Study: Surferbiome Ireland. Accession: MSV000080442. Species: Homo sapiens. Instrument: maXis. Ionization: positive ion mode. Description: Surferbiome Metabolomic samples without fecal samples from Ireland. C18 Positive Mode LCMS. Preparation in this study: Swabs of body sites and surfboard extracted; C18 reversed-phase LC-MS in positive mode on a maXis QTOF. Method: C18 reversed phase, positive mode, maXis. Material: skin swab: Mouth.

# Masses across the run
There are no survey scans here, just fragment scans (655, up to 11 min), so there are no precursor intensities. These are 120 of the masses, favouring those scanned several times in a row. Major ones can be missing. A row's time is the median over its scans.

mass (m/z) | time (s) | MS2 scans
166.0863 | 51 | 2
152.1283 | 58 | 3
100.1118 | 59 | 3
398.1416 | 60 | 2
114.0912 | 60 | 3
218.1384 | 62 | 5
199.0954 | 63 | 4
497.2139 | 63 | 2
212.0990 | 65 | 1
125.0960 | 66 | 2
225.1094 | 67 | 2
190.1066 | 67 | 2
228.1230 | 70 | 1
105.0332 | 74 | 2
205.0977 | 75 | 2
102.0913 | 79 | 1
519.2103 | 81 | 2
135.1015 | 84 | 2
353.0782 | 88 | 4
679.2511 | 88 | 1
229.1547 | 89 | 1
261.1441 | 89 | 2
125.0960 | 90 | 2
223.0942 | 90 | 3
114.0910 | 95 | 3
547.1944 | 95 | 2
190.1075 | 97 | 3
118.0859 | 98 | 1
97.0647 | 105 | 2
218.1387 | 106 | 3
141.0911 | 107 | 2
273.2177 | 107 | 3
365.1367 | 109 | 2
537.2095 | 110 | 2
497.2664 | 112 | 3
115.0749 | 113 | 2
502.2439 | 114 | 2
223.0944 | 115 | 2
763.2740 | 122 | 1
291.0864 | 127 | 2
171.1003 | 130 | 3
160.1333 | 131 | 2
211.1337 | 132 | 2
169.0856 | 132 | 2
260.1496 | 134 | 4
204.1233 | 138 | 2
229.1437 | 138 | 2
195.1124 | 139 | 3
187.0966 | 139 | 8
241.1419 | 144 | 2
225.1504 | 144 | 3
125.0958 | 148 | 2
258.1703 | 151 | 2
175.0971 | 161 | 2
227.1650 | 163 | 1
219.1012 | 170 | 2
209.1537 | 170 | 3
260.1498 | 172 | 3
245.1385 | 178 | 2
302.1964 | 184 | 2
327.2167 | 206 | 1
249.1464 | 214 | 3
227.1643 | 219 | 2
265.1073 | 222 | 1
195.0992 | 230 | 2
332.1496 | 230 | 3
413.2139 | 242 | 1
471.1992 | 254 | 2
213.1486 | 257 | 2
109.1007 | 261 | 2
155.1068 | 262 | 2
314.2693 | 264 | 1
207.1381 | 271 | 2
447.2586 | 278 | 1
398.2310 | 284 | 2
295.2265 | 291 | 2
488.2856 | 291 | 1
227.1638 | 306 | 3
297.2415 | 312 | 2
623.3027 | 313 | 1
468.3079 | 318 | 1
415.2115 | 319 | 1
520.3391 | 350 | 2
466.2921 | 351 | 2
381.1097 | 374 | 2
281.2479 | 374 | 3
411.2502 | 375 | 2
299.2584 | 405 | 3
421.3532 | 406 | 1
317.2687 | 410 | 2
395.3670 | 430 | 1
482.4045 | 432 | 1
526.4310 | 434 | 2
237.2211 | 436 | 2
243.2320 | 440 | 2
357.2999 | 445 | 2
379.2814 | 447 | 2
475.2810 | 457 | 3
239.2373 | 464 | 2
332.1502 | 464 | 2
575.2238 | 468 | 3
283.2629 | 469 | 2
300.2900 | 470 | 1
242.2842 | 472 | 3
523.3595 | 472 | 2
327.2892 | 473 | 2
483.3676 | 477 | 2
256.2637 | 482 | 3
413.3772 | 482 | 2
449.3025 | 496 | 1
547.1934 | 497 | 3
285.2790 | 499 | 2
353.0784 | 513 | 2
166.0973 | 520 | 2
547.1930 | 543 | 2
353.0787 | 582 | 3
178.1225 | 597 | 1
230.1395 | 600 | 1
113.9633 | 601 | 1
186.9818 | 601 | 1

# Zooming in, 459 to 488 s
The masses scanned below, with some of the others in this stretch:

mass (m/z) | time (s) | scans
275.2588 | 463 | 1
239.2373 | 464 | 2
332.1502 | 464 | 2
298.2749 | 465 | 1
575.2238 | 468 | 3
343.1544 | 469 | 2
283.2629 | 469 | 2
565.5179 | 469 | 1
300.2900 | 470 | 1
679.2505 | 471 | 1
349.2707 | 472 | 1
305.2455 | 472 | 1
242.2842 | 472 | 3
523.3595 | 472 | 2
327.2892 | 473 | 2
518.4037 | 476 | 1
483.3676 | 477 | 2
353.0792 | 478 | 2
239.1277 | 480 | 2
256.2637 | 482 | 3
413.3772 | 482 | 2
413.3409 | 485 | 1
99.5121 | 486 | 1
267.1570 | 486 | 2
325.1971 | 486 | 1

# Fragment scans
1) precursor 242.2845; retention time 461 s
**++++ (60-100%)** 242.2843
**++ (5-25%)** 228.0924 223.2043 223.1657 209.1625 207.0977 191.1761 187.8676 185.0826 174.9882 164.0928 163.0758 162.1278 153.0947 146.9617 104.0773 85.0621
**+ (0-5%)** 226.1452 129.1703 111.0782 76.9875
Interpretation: Tentative composition C16H36N+. Some main peaks are unassigned, so the spectrum may be mixed.

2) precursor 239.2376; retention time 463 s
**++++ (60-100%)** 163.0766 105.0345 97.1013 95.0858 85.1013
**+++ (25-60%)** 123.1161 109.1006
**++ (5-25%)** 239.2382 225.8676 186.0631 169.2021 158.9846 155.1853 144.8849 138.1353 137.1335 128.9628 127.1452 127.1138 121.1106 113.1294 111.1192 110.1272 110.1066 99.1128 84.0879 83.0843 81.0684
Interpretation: Composition C16H31O+; not identified further. This scan alone may not settle the call.

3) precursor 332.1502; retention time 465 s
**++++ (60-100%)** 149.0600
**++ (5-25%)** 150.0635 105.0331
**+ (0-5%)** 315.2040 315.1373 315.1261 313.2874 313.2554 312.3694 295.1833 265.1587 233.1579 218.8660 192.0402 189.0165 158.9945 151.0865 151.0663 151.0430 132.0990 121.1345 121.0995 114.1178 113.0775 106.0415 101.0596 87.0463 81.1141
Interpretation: [M+NH4]+ of C18H18O5, probably Diethylene glycol dibenzoate, O=C(OCCOCCOC(=O)c1ccccc1)c1ccccc1. This scan alone may not settle the call. (p = 0.73).
Structure candidates for C18H18O5 [M+NH4]+, most likely first:
Diethylene glycol dibenzoate, O=C(OCCOCCOC(=O)c1ccccc1)c1ccccc1: 0.73
something else: 0.27

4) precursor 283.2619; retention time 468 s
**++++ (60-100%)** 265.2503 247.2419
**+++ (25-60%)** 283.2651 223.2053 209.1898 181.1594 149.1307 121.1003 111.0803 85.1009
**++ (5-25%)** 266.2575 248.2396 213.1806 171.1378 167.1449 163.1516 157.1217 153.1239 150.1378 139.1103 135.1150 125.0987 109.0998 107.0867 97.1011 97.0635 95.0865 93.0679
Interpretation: Precursor loses H2O to 265.2503. Tentative composition C18H35O2+. This scan alone may not settle the call.

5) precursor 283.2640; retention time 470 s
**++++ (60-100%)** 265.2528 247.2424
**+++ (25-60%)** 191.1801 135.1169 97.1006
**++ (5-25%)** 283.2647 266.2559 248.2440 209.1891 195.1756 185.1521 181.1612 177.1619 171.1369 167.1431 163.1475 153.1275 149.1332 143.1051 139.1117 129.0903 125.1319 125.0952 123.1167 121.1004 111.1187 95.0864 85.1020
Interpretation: Composition C18H35O2+; not identified further. (p = 1.00)

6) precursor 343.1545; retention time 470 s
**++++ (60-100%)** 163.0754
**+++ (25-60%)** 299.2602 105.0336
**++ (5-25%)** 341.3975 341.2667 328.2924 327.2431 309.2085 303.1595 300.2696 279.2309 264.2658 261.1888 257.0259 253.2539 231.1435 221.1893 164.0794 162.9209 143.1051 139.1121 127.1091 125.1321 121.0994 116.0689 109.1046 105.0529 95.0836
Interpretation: Assigned ions: 163.0754 C10H11O2+, 139.1121 C9H15O+, 125.1321 C9H17+, 105.0336 C7H5O+. [M+H]+ of C20H22O5; a weak lead is Di(propylene glycol) dibenzoate, CC(COCC(C)OC(=O)c1ccccc1)OC(=O)c1ccccc1 or something close to it. (p = 0.57).
Structure candidates for C20H22O5 [M+H]+, most likely first:
Di(propylene glycol) dibenzoate, CC(COCC(C)OC(=O)c1ccccc1)OC(=O)c1ccccc1: 0.43
3-(3-benzoyloxypropoxy)propyl benzoate, O=C(OCCCOCCCOC(=O)c1ccccc1)c1ccccc1: 0.08
2-(2-benzoyloxypropoxy)propyl benzoate, CC(COC(=O)c1ccccc1)OCC(C)OC(=O)c1ccccc1: 0.06
something else: 0.43

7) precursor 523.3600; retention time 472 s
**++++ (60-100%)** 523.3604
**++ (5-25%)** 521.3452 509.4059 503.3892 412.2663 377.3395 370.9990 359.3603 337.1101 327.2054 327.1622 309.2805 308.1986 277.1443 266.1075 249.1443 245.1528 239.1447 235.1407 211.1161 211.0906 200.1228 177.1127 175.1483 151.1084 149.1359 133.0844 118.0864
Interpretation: Tentative composition C28H52NaO7+. This ion alone may not settle the call.

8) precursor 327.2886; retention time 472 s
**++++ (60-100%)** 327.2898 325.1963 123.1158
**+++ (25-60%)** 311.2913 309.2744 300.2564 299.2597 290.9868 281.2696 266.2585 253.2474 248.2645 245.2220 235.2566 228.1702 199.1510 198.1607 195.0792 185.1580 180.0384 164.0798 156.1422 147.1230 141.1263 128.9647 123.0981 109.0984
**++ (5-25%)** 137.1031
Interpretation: Tentative composition C20H39O3+. This scan alone may not settle the call. Some main peaks are unassigned, so the spectrum may be mixed.

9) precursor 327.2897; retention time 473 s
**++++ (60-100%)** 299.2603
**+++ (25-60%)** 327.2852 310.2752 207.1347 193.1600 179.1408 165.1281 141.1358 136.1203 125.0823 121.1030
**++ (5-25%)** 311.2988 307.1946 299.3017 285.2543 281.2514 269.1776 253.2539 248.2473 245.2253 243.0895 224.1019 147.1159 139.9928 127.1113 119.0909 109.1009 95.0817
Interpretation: Fragments: 253.2539 C17H33O+, 245.2253 C18H29+, 165.1281 C11H17O+, 147.1159 C11H15+. Tentative composition C20H39O3+. Some main peaks are unassigned, so the spectrum may be mixed.

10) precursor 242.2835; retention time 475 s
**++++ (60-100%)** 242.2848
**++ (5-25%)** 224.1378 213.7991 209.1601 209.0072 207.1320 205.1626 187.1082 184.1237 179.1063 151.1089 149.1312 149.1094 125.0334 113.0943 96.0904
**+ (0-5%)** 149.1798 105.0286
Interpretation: Composition C16H36N+; not identified further. This scan alone may not settle the call.

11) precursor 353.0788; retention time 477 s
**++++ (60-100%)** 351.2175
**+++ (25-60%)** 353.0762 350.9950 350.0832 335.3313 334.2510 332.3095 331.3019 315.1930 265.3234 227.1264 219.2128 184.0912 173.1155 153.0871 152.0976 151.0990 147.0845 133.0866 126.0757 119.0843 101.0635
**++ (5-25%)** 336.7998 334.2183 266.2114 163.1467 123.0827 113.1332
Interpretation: Low-mass fragments fit 133.0866 C6H13O3+, 113.1332 C8H17+.

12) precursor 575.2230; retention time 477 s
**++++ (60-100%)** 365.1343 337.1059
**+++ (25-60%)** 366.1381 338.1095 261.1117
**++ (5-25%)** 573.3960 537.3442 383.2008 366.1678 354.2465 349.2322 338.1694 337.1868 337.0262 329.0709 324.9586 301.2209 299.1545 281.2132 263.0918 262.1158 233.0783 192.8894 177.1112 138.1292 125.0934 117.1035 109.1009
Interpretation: Low-mass fragments fit 109.1009 C8H13+. Ranked ion formulas (unconfirmed): C26H36N2NaO11+, score 0.12.

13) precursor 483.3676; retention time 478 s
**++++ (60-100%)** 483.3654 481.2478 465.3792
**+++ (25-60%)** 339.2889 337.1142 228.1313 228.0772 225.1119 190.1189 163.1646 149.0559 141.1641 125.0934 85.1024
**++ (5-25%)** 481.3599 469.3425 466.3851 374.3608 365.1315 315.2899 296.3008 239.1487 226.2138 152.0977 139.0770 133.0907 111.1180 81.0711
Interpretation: Low-mass fragments fit 141.1641 C10H21+.

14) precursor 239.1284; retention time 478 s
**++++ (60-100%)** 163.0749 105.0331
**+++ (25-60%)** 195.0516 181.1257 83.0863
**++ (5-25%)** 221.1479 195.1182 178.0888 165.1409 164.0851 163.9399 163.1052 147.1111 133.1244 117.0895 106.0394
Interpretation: Assigned ions: 163.0749 C10H11O2+, 105.0331 C7H5O+, 83.0863 C6H11+. Tentative composition C13H19O4+. Some main peaks are unassigned, so the spectrum may be mixed.

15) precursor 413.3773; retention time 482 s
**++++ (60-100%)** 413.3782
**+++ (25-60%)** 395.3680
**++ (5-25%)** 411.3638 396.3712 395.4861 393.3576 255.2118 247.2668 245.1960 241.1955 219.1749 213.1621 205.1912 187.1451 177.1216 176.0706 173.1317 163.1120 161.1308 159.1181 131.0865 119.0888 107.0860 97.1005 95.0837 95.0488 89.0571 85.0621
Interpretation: Peaks explained: 395.3680 C29H47+, 241.1955 C18H25+, 107.0860 C8H11+. Composition C29H49O+; not identified further.

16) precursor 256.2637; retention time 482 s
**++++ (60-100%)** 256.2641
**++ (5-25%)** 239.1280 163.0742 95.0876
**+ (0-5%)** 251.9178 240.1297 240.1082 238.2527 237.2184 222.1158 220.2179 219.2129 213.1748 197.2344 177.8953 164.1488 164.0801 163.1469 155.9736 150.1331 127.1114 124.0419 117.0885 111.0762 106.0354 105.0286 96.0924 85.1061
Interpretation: Precursor loses H2O to 238.2527. Tentative composition C16H34NO+.

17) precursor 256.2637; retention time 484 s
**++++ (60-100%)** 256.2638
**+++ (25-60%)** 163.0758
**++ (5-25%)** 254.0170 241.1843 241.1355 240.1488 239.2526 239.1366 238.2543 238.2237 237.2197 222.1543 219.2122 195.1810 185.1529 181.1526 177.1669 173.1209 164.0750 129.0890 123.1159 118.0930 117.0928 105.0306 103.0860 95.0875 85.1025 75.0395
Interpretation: Tentative composition C16H34NO+.

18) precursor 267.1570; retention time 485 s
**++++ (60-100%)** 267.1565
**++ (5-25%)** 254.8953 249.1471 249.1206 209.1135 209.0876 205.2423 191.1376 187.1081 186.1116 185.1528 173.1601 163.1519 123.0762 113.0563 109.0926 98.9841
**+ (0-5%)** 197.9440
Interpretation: Tentative composition C13H24NaO4+. This spectrum alone may not be enough to confirm it.

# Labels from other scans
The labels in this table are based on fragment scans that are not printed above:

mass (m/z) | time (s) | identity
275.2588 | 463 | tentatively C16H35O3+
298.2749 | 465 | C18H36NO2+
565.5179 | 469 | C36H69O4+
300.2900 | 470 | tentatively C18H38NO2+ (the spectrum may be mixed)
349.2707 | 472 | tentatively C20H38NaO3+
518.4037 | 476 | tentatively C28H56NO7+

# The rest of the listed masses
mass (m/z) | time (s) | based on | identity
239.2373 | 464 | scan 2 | probably C16H31O+
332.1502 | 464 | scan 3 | likely Diethylene glycol dibenzoate, C18H18O5 [M+NH4]+, usually a lab contaminant
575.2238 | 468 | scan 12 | unassigned
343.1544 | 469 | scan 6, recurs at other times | tentatively Di(propylene glycol) dibenzoate or an isomer, C20H22O5 [M+H]+, usually a lab contaminant (perhaps background, or a peak's tail)
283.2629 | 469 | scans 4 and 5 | tentatively C18H35O2+
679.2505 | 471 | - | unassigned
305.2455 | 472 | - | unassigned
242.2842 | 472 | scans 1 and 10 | tentatively C16H36N+ (the spectrum may be mixed)
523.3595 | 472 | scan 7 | tentatively C28H52NaO7+
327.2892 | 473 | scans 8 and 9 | tentatively C20H39O3+ (the spectrum may be mixed)
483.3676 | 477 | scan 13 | unassigned
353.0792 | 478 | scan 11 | unassigned
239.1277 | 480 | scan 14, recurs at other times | tentatively C13H19O4+ (the spectrum may be mixed) (perhaps background, or a peak's tail)
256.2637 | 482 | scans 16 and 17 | tentatively C16H34NO+
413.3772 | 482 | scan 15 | probably C29H49O+
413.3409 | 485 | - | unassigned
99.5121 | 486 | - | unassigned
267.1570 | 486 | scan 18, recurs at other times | tentatively C13H24NaO4+ (perhaps background, or a peak's tail)
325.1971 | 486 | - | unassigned